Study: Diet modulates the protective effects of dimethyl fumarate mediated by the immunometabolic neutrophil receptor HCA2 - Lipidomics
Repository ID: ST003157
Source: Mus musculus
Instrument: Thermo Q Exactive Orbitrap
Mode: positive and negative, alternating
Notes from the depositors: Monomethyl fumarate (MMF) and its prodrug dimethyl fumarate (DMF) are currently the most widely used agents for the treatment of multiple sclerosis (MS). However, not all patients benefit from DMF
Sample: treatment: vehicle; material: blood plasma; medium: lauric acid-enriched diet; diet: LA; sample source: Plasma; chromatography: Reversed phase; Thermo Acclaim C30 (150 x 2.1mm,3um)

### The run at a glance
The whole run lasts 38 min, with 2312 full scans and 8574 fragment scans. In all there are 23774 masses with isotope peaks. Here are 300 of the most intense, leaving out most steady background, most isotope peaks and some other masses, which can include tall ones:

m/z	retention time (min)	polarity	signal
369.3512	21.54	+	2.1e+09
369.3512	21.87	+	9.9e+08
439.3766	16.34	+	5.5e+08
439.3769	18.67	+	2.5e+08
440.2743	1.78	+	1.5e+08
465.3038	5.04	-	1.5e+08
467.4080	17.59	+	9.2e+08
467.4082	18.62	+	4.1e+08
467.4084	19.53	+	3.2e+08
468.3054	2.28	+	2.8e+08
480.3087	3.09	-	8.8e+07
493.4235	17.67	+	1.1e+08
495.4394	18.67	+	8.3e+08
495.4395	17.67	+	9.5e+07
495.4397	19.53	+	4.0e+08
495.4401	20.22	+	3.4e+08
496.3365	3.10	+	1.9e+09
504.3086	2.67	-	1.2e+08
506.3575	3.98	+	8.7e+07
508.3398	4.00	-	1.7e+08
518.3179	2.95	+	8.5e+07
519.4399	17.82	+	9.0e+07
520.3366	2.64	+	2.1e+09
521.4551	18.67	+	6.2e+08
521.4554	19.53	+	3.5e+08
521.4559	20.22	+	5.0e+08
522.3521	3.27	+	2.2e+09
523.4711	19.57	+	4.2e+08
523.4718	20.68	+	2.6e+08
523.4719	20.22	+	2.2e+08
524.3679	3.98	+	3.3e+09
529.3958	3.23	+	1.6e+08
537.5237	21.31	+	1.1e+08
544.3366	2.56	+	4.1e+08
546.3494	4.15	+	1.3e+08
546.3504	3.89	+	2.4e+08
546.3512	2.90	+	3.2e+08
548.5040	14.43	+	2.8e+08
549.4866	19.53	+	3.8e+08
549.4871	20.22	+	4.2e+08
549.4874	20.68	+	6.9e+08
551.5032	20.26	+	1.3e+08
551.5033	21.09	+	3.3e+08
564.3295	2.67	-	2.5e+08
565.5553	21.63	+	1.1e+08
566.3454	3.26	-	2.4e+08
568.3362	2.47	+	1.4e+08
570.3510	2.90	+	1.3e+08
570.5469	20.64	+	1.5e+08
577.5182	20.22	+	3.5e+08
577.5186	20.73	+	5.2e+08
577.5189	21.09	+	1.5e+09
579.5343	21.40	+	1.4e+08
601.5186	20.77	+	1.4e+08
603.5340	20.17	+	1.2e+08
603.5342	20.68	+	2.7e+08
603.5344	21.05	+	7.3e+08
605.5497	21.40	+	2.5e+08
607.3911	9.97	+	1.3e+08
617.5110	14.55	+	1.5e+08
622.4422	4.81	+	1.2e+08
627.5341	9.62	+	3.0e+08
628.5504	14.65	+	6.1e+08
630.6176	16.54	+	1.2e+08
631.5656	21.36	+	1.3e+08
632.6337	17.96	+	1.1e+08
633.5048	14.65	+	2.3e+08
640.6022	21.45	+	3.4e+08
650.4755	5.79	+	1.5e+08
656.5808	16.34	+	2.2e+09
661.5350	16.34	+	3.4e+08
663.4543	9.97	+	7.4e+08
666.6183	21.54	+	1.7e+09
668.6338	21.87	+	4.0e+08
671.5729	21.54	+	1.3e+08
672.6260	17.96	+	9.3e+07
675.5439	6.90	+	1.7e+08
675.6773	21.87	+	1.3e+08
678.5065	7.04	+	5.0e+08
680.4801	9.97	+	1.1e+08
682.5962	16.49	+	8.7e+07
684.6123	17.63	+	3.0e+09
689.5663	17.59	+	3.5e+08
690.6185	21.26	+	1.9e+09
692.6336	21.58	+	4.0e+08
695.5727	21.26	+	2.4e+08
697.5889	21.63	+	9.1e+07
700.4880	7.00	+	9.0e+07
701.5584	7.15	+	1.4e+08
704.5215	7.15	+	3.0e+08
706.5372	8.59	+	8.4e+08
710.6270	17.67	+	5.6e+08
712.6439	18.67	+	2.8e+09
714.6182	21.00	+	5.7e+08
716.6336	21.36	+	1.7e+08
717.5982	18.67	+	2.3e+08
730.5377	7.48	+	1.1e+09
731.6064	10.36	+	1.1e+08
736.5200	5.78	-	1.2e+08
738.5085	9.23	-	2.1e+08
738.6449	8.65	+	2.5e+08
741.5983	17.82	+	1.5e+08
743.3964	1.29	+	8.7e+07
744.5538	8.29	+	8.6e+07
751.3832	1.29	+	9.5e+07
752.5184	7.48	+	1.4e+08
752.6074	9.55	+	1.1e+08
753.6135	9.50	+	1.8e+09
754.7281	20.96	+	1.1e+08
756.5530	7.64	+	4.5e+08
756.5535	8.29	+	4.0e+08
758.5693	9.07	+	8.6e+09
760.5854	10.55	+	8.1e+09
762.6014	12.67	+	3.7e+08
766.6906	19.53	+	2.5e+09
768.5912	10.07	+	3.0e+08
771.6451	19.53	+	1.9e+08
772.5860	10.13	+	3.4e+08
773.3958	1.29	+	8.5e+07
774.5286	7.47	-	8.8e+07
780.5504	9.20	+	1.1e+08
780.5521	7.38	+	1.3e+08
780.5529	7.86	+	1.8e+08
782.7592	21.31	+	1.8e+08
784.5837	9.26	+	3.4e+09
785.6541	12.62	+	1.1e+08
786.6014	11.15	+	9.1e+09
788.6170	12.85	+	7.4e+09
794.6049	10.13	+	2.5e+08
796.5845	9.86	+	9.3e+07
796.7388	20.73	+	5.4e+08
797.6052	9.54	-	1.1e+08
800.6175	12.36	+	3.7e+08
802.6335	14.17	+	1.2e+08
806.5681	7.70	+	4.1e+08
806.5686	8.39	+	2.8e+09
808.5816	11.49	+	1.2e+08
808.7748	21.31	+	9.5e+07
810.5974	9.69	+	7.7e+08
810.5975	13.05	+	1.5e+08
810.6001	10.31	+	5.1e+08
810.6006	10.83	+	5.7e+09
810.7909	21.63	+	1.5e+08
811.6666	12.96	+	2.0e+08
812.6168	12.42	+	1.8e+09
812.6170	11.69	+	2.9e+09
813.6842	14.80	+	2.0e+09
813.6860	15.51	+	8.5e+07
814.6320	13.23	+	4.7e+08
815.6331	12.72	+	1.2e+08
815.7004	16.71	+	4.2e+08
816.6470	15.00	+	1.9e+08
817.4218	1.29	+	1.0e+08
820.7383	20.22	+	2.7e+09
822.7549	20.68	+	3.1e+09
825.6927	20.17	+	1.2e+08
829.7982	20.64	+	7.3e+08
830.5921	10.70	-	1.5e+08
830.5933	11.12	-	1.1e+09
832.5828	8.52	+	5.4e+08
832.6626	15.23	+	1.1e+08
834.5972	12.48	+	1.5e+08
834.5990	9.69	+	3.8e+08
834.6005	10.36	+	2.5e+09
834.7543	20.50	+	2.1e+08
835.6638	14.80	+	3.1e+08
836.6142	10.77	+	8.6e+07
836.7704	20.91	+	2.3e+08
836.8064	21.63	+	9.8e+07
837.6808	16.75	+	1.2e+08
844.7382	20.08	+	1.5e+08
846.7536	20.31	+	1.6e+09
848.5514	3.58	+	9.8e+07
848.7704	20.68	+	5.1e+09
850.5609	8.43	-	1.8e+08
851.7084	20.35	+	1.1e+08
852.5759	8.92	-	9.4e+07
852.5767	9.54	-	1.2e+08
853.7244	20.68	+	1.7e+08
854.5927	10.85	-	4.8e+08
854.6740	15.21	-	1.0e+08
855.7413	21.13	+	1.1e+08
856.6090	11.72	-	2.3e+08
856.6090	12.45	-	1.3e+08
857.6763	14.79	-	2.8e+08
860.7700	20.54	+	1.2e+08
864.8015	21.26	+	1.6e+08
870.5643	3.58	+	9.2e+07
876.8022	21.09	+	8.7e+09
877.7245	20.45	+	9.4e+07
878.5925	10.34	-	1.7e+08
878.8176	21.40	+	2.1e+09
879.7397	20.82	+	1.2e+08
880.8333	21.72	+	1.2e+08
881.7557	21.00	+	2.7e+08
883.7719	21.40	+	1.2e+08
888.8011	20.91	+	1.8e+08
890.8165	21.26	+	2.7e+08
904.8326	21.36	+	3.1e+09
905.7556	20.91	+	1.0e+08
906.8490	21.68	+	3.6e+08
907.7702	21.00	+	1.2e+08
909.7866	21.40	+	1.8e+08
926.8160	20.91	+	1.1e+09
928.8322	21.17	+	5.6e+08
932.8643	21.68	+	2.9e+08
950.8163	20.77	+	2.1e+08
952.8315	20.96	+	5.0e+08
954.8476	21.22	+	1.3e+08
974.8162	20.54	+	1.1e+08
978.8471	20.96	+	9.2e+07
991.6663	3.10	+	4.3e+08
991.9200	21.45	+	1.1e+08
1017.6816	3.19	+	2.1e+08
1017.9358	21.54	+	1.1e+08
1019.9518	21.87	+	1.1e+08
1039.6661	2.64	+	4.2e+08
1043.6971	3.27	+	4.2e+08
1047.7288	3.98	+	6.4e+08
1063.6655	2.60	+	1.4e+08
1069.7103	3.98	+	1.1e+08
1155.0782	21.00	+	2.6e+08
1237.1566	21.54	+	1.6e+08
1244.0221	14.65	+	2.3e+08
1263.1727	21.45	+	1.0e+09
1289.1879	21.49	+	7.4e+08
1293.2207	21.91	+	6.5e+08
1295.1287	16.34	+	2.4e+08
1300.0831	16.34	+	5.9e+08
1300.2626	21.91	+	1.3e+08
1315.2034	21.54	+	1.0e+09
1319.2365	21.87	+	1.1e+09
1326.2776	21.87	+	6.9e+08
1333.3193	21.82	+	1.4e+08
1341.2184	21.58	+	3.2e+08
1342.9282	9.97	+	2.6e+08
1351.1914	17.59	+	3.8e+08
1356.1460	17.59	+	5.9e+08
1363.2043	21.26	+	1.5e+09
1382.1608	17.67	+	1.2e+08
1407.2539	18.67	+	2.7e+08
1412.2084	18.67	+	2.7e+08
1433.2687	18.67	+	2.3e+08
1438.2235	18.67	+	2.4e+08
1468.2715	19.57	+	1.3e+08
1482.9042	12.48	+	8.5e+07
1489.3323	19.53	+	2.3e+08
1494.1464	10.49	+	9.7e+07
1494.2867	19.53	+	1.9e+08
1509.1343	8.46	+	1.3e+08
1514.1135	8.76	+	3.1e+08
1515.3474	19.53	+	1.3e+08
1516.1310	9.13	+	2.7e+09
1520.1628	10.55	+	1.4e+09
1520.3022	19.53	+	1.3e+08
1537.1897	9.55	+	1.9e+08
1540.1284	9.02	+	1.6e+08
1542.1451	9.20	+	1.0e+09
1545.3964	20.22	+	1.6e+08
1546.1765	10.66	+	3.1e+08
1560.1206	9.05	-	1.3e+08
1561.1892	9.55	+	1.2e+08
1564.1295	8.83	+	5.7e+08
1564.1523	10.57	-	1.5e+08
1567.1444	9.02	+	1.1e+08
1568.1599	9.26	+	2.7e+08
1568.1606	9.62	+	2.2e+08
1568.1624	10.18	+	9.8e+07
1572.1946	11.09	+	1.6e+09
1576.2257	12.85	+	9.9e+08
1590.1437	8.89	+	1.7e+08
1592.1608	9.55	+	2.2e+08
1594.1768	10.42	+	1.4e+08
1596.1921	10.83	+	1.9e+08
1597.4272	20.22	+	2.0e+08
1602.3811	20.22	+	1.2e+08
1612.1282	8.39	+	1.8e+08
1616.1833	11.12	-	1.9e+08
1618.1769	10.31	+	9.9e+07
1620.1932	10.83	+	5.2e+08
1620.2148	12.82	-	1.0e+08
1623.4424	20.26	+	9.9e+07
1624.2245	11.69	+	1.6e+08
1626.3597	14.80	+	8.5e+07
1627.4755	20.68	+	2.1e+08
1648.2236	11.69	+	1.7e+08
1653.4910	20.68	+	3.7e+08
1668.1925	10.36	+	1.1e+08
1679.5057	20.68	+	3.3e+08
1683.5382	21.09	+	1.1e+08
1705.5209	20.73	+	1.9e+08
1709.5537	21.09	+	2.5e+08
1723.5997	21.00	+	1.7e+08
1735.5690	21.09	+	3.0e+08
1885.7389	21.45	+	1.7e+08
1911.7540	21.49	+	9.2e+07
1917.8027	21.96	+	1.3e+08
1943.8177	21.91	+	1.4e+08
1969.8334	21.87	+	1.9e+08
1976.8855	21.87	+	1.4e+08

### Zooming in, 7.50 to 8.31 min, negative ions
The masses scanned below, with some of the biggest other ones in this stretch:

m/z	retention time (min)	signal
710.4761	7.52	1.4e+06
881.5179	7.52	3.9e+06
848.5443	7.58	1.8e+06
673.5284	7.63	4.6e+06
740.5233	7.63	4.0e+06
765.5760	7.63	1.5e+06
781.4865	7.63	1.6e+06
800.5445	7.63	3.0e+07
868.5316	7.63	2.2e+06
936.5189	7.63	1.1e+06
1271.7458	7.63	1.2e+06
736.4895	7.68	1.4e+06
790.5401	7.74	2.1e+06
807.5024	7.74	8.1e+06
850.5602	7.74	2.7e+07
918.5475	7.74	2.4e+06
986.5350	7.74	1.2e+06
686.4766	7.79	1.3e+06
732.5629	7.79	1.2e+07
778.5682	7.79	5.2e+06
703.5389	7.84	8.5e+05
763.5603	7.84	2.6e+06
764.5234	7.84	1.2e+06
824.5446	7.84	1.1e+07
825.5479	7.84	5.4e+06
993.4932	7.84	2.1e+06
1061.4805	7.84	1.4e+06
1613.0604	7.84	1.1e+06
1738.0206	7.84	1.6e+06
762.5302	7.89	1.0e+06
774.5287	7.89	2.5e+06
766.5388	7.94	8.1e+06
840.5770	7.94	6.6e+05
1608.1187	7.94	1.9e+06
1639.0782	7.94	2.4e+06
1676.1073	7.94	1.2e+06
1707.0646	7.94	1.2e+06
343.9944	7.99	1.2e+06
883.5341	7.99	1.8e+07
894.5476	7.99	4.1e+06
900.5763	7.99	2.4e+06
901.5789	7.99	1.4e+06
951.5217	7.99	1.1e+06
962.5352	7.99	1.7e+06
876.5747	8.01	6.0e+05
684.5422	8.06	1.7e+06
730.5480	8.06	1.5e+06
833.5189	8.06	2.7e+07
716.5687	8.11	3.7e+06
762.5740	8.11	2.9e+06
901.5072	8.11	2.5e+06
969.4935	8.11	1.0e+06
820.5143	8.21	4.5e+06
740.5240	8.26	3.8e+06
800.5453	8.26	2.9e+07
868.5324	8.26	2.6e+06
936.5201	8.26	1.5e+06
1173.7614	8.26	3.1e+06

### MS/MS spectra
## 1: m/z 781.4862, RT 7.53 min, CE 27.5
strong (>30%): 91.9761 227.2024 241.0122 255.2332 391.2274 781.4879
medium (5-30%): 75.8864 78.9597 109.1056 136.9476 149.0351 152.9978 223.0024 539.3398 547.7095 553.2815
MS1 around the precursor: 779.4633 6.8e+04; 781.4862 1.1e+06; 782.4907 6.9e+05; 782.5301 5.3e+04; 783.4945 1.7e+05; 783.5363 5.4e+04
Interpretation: phosphatidylinositol; PI 14:0_16:0; C39H75O13P; [M-H]-.
Peak formulas, by exact mass:
78.9597 O3P-
223.0024 C6H8O7P-
227.2024 C14H27O2-
241.0122 C6H10O8P-
255.2332 C16H31O2-
539.3398 C26H52O9P-
553.2815 C25H46O11P-
781.4879 C39H74O13P- precursor

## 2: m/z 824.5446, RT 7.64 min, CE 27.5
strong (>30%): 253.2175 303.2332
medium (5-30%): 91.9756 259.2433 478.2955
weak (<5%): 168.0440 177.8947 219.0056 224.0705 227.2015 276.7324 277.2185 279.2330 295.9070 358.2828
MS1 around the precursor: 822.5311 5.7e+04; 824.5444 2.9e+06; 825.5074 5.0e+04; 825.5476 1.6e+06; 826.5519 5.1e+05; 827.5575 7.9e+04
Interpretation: C45H79NO10P-; most likely C44H78NO8P as [M+HCOO]-. No structure assigned. Likely class: Glycerophospholipids.
Peak formulas, by exact mass:
253.2175 C16H29O2-
259.2433 C19H31-
303.2332 C20H31O2-
478.2955 C23H45NO7P-

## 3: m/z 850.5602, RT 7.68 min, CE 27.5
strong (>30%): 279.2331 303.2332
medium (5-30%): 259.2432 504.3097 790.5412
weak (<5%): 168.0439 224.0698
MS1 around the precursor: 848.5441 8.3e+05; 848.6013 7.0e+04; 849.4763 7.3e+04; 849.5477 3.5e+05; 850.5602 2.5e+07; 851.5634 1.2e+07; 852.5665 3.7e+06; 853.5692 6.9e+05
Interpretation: Lipid: PC 18:2_20:4 (C46H80NO8P, [M+HCOO]-). Double-bond positions are not determined.
Peak formulas, by exact mass:
168.0439 C4H11NO4P-
224.0698 C7H15NO5P-
259.2432 C19H31-
279.2331 C18H31O2-
303.2332 C20H31O2-
504.3097 C25H47NO7P-
790.5412 C45H77NO8P- loss of C2H4O2

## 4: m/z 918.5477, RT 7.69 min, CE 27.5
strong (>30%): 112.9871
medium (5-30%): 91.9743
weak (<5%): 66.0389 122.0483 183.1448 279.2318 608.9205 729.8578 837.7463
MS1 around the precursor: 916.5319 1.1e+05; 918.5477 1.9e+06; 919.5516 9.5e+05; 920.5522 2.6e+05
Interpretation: Comes out with scan 3, and the two masses fit one molecule, C46H80NO8P, as [M+HCOO]- there and [M+HCOO+HCOONa]- here. That would make the ion C48H82NNaO12P-.

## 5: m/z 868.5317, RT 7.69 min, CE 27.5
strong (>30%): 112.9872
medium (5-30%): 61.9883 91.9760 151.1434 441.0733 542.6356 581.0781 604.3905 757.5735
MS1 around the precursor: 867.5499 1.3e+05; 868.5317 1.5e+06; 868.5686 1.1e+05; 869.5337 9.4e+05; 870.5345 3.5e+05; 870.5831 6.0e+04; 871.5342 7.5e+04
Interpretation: Ion formula C44H80NNaO12P-; adduct and structure open. This ion alone may not settle the call.
Peak formulas, by exact mass:
604.3905 C34H54NO8-

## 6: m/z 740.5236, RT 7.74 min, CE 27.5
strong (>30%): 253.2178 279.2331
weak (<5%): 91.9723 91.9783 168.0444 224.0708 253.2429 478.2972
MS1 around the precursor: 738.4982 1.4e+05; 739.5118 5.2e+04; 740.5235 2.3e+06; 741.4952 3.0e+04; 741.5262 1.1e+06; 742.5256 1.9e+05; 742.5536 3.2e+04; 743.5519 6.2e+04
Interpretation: C41H75NO8P-; most likely C41H76NO8P as [M-H]-. No structure assigned. Likely class: Glycerophospholipids.
Peak formulas, by exact mass:
168.0444 C4H11NO4P-
253.2178 C16H29O2-
279.2331 C18H31O2-

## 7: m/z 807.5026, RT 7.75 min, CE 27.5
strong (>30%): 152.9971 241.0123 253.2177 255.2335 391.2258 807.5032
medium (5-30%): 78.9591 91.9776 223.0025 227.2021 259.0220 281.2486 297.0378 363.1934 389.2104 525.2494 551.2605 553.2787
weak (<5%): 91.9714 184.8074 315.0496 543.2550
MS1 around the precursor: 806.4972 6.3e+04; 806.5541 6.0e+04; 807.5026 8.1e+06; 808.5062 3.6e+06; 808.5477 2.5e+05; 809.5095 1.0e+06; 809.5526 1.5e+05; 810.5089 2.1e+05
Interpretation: PI 32:1, C41H77O13P, [M-H]-; phosphatidylinositol by its class-specific fragments.
Peak formulas, by exact mass:
78.9591 O3P-
152.9971 C3H6O5P-
223.0025 C6H8O7P-
227.2021 C14H27O2-
241.0123 C6H10O8P-
253.2177 C16H29O2-
255.2335 C16H31O2-
259.0220 C6H12O9P-
281.2486 C18H33O2-
363.1934 C17H32O6P-
391.2258 C19H36O6P-
525.2494 C23H42O11P-
551.2605 C25H44O11P-
553.2787 C25H46O11P-
807.5032 C41H76O13P- precursor

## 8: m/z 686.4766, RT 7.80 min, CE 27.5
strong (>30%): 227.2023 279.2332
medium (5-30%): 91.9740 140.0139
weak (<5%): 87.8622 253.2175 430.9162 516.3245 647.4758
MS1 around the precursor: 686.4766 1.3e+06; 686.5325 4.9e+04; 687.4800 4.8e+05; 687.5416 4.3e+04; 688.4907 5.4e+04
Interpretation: Lipid: PE 14:0_18:2 (C37H70NO8P, [M-H]-).
Peak formulas, by exact mass:
227.2023 C14H27O2-
279.2332 C18H31O2-

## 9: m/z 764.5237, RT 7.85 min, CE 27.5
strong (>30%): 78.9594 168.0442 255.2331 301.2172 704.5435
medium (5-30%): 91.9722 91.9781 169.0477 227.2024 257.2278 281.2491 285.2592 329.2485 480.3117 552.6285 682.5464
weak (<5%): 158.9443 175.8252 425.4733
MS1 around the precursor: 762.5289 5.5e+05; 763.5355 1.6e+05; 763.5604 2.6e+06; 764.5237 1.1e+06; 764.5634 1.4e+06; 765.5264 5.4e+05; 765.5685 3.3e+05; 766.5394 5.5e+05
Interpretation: C43H75NO8P-; most likely C43H76NO8P as [M-H]-. No structure assigned. Likely class: Glycerophospholipids.
Peak formulas, by exact mass:
78.9594 O3P-
168.0442 C4H11NO4P-
227.2024 C14H27O2-
255.2331 C16H31O2-
257.2278 C19H29-
281.2491 C18H33O2-
285.2592 C21H33-
301.2172 C20H29O2-
329.2485 C22H33O2-
425.4733 C29H61O-
480.3117 C23H47NO7P-
682.5464 C43H72NO5- loss of H3O3P

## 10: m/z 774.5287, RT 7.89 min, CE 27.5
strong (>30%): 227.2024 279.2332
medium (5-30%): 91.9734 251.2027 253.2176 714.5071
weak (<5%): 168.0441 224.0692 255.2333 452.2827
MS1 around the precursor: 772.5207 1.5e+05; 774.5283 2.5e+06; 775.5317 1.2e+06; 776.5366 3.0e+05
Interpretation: The fragments point to phosphatidylcholine: PC 14:0_18:2, C40H76NO8P, [M+HCOO]-.
Peak formulas, by exact mass:
227.2024 C14H27O2-
251.2027 C16H27O2-
253.2176 C16H29O2-
279.2332 C18H31O2-
452.2827 C21H43NO7P-
714.5071 C39H73NO8P- loss of C2H4O2

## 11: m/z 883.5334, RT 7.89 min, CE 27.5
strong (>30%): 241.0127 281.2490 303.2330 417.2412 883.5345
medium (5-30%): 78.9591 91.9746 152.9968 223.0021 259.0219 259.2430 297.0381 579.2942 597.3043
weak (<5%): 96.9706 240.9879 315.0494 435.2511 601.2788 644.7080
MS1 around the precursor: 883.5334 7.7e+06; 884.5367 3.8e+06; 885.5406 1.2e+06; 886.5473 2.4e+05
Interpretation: phosphatidylinositol; PI 18:1_20:4; C47H81O13P; [M-H]-.
Peak formulas, by exact mass:
78.9591 O3P-
152.9968 C3H6O5P-
223.0021 C6H8O7P-
241.0127 C6H10O8P-
259.2430 C19H31-
281.2490 C18H33O2-
303.2330 C20H31O2-
417.2412 C21H38O6P-
579.2942 C27H48O11P-
597.3043 C27H50O12P-
883.5345 C47H80O13P- precursor

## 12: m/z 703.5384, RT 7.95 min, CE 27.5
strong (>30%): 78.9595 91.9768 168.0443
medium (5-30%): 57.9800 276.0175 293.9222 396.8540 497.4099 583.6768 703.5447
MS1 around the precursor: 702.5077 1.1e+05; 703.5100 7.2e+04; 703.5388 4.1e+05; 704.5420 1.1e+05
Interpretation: Ion formula probably C38H76N2O7P-. This ion alone may not settle the call.
Peak formulas, by exact mass:
78.9595 O3P-
168.0443 C4H11NO4P-
497.4099 C25H58N2O5P-
703.5447 C38H76N2O7P- precursor

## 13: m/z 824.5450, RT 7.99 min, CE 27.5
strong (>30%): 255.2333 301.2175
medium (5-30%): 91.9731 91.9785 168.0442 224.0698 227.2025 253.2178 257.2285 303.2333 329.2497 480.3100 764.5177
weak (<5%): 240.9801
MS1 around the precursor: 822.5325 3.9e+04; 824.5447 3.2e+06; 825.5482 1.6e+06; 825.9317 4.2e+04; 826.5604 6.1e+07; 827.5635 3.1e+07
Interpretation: PC 16:0_20:5, C44H78NO8P, [M+HCOO]-; phosphatidylcholine by its class-specific fragments.
Peak formulas, by exact mass:
168.0442 C4H11NO4P-
224.0698 C7H15NO5P-
227.2025 C14H27O2-
253.2178 C16H29O2-
255.2333 C16H31O2-
257.2285 C19H29-
301.2175 C20H29O2-
303.2333 C20H31O2-
329.2497 C22H33O2-
480.3100 C23H47NO7P-

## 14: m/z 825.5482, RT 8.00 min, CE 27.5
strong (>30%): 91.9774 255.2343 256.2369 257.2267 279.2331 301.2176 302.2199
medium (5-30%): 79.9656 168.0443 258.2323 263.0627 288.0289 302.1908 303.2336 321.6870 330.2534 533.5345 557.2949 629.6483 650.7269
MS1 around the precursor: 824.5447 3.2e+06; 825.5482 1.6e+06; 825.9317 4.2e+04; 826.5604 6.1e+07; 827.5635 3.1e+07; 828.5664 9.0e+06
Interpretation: Tentatively the lipid PC 36:5 (C44H78NO8P, [M+HCOO]-). What was isolated is the M+1 isotope of that ion.

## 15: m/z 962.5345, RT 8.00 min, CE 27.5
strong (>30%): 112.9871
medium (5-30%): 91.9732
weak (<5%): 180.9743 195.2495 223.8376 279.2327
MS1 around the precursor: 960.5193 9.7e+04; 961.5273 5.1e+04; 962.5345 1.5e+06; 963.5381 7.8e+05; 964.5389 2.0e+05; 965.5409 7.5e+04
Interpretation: Ion formula probably C49H82NNaO14P-. This ion alone may not settle the call.

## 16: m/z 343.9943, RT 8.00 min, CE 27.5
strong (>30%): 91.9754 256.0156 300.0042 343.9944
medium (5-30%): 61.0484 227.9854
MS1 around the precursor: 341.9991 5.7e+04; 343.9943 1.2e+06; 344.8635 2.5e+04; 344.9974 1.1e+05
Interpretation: Ion formula probably C14H6ClF3NO4-. This scan alone may not settle the call.
Peak formulas, by exact mass:
256.0156 C12H6ClF3N- loss of C2O4
300.0042 C13H6ClF3NO2- loss of CO2
343.9944 C14H6ClF3NO4- precursor
Chance of each structure for C14H7ClF3NO4 [M-H]-:
C=C(C#CC1(C(F)(F)F)OC(=O)Nc2ccc(Cl)cc21)C(=O)O (in silico) 0.09
O=C(O)C=CC#CC1(C(F)(F)F)OC(=O)Nc2ccc(Cl)cc21 (in silico) 0.05
something else 0.86

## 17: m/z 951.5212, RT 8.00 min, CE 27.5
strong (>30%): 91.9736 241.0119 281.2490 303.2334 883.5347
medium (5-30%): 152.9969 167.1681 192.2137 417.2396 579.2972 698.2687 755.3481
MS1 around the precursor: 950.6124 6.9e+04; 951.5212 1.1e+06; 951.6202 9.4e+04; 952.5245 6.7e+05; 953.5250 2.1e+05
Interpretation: Elutes with scan 11, and the two masses fit one molecule, C47H81O13P, as [M-H]- there and [M-H+HCOONa]- here. Tentatively the lipid PI 38:5 (C47H81O13P, [M-H+HCOONa]-). This ion alone may not settle the call.
Peak formulas, by exact mass:
755.3481 C37H56O14P-

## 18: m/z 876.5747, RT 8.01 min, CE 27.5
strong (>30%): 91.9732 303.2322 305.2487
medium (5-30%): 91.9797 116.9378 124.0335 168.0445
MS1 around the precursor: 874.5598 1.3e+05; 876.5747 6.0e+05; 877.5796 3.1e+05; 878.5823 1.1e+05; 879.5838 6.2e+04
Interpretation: Ion formula C49H83NO10P-; adduct and structure open. Likely class: Glycerophospholipids.
Peak formulas, by exact mass:
168.0445 C4H11NO4P-
303.2322 C20H31O2-
305.2487 C20H33O2-

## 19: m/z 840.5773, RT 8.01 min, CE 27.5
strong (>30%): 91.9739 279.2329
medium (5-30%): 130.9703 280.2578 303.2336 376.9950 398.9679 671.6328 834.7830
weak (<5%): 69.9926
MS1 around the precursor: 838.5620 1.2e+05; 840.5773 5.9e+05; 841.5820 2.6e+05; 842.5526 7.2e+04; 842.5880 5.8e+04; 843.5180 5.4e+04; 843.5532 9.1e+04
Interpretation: Ion formula probably C46H83NO10P-. This scan alone may not settle the call.
Peak formulas, by exact mass:
69.9926 C2NO2-
279.2329 C18H31O2-
303.2336 C20H31O2-
671.6328 C45H83O3-

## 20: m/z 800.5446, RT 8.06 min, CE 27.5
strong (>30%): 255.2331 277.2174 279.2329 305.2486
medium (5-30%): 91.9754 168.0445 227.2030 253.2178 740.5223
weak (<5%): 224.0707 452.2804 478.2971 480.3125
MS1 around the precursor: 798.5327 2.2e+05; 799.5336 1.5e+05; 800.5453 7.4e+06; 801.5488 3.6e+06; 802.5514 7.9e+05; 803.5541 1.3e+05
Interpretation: [M+HCOO]- of PC 34:3, C42H78NO8P (rule-based lipid annotation).
Peak formulas, by exact mass:
168.0445 C4H11NO4P-
227.2030 C14H27O2-
253.2178 C16H29O2-
255.2331 C16H31O2-
277.2174 C18H29O2-
279.2329 C18H31O2-
305.2486 C20H33O2-
740.5223 C41H75NO8P- loss of C2H4O2

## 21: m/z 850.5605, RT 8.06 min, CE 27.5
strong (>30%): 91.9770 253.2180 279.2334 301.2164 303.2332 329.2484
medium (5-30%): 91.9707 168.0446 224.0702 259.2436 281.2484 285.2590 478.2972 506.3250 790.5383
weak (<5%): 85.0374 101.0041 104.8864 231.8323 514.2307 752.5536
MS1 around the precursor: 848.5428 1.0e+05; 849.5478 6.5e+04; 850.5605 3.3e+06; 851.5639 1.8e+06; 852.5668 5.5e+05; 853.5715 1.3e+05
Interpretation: Fragments are those of a phosphatidylcholine. Mass fits PC 38:6, C46H80NO8P, as [M+HCOO]-.
Peak formulas, by exact mass:
224.0702 C7H15NO5P-
253.2180 C16H29O2-
259.2436 C19H31-
279.2334 C18H31O2-
281.2484 C18H33O2-
285.2590 C21H33-
301.2164 C20H29O2-
303.2332 C20H31O2-
329.2484 C22H33O2-
478.2972 C23H45NO7P-
506.3250 C25H49NO7P-
752.5536 C46H74NO7-
790.5383 C45H77NO8P- loss of C2H4O2

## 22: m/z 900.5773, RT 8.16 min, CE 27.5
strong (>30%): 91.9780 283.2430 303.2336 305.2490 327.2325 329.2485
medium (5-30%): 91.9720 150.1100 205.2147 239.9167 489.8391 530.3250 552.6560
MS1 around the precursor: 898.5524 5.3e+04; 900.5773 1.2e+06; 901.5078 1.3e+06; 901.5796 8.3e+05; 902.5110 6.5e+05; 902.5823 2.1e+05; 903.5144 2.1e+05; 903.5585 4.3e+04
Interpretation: Ion formula probably C51H83NO10P-.
Peak formulas, by exact mass:
283.2430 C21H31-
303.2336 C20H31O2-
305.2490 C20H33O2-
329.2485 C22H33O2-

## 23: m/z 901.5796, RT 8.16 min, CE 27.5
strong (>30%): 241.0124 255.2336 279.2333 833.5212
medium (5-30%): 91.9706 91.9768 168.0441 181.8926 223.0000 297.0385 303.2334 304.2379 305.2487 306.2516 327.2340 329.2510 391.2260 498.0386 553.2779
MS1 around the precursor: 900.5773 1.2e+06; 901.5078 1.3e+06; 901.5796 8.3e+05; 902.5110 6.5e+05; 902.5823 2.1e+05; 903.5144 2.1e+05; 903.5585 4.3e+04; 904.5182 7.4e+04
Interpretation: Likely the lipid PI 39:3 (C48H87O13P, [M-H]-). The spectrum may be mixed.
Peak formulas, by exact mass:
241.0124 C6H10O8P-
255.2336 C16H31O2-
279.2333 C18H31O2-
297.0385 C9H14O9P-
303.2334 C20H31O2-
305.2487 C20H33O2-
329.2510 C22H33O2-
553.2779 C25H46O11P-
833.5212 C43H78O13P- loss of C5H8

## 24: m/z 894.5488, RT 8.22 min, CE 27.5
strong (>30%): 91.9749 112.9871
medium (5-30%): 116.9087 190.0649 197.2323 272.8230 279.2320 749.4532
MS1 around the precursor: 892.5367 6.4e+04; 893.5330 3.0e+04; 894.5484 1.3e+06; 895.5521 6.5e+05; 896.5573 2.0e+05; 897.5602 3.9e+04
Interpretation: Tentatively the lipid PS 40:6 (C46H78NO10P, [M+CH3COO]-). This scan alone may not settle the call.
Peak formulas, by exact mass:
112.9871 C4HO4-
190.0649 C7H13NO3P-
279.2320 C18H31O2-

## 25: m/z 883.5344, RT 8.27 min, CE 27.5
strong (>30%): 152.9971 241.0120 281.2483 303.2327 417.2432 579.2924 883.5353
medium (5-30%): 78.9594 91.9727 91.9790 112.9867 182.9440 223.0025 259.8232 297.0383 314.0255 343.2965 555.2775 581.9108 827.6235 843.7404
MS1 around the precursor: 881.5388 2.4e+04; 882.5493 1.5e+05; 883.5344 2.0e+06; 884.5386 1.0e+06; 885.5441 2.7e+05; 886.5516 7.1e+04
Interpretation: Lipid: PI 18:1_20:4 (C47H81O13P, [M-H]-).
Peak formulas, by exact mass:
78.9594 O3P-
152.9971 C3H6O5P-
223.0025 C6H8O7P-
241.0120 C6H10O8P-
281.2483 C18H33O2-
297.0383 C9H14O9P-
303.2327 C20H31O2-
555.2775 C28H44O9P-
579.2924 C27H48O11P-
883.5353 C47H80O13P- precursor

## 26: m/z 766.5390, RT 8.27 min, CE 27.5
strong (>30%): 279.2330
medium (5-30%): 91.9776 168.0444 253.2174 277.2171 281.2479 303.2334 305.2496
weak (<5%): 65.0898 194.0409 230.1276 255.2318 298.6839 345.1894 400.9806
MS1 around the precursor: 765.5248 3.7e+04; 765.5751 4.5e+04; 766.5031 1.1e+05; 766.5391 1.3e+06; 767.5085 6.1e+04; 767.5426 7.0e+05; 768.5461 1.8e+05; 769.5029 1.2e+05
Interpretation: C43H77NO8P-; most likely C43H78NO8P as [M-H]-. No structure assigned. Likely class: Glycerophospholipids.
Peak formulas, by exact mass:
168.0444 C4H11NO4P-
253.2174 C16H29O2-
277.2171 C18H29O2-
279.2330 C18H31O2-
281.2479 C18H33O2-
303.2334 C20H31O2-
305.2496 C20H33O2-

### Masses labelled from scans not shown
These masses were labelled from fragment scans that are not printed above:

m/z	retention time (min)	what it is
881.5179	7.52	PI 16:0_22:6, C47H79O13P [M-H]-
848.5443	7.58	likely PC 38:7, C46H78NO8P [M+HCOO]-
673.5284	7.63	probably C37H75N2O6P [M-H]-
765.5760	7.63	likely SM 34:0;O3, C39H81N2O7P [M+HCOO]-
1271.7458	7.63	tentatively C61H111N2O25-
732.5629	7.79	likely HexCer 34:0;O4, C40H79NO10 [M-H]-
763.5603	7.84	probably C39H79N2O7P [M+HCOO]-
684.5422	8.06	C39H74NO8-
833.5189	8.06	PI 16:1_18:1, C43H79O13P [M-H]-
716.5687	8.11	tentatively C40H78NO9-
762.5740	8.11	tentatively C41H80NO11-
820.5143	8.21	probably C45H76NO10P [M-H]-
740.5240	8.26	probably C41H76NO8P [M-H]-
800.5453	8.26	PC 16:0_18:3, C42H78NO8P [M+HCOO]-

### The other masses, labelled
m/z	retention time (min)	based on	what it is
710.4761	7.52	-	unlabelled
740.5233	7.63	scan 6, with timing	C41H75NO8P-, probably an in-source fragment of the molecule that gives 800.5445 (PC 34:3)
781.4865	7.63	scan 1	PI 14:0_16:0, C39H75O13P [M-H]-
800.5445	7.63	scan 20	PC 34:3, C42H78NO8P [M+HCOO]-
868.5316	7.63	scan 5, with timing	probably [M+HCOO+HCOONa]- of the molecule that gives 800.5445 (PC 34:3)
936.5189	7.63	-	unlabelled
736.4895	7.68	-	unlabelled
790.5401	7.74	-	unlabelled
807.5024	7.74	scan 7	PI 32:1, C41H77O13P [M-H]-
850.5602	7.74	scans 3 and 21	PC 18:2_20:4, C46H80NO8P [M+HCOO]-
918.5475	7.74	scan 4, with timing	probably [M+HCOO+HCOONa]- of the molecule that gives 850.5602 (PC 18:2_20:4)
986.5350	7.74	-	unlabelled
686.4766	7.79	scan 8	PE 14:0_18:2, C37H70NO8P [M-H]-
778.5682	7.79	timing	probably [M+HCOO]- of the molecule that gives 732.5629 (likely HexCer 34:0;O4)
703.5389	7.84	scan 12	tentatively C38H76N2O7P-
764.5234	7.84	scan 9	probably C43H76NO8P [M-H]-
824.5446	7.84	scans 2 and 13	PC 16:0_20:5, C44H78NO8P [M+HCOO]-
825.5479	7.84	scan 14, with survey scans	probably an isotope peak of 824.5446
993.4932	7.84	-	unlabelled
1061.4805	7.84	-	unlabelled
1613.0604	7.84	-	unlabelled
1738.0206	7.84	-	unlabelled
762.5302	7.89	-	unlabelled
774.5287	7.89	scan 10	PC 14:0_18:2, C40H76NO8P [M+HCOO]-
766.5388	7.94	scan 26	probably C43H78NO8P [M-H]-
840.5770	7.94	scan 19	tentatively C46H83NO10P-
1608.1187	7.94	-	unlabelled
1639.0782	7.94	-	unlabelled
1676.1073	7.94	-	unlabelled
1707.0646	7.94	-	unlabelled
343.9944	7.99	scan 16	tentatively C14H6ClF3NO4-
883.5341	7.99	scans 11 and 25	PI 18:1_20:4, C47H81O13P [M-H]-
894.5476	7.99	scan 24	tentatively PS 40:6, C46H78NO10P [M+CH3COO]-
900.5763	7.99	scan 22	tentatively C51H83NO10P-
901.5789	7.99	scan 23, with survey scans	probably an isotope peak of 900.5763, and not the ion that its scan alone suggests
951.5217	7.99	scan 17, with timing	probably [M-H+HCOONa]- of the molecule that gives 883.5341 (PI 18:1_20:4)
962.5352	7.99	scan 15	tentatively C49H82NNaO14P-
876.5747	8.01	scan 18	C49H83NO10P-
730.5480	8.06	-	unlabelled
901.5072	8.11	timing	probably [M-H+HCOONa]- of the molecule that gives 833.5189 (PI 16:1_18:1)
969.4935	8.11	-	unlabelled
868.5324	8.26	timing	probably [M+HCOO+HCOONa]- of the molecule that gives 800.5453 (PC 16:0_18:3)
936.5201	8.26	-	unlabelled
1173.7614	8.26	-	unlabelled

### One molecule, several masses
- At 7.63 min, 3 masses probably come from one molecule, PC 34:3 (C42H78NO8P): 800.5445 [M+HCOO]-, 868.5316 [M+HCOO+HCOONa]- and 740.5233 fragment.
- At 7.74 min, 2 masses probably come from one molecule, PC 18:2_20:4 (C46H80NO8P): 850.5602 [M+HCOO]- and 918.5475 [M+HCOO+HCOONa]-.
- At 7.79 min, 2 masses probably come from one molecule, likely HexCer 34:0;O4 (C40H79NO10): 732.5629 [M-H]- and 778.5682 [M+HCOO]-.
- At 7.99 min, 2 masses probably come from one molecule, PI 18:1_20:4 (C47H81O13P): 883.5341 [M-H]- and 951.5217 [M-H+HCOONa]-.
- At 8.06 min, 2 masses probably come from one molecule, PI 16:1_18:1 (C43H79O13P): 833.5189 [M-H]- and 901.5072 [M-H+HCOONa]-.
- At 8.26 min, 2 masses probably come from one molecule, PC 16:0_18:3 (C42H78NO8P): 800.5453 [M+HCOO]- and 868.5324 [M+HCOO+HCOONa]-.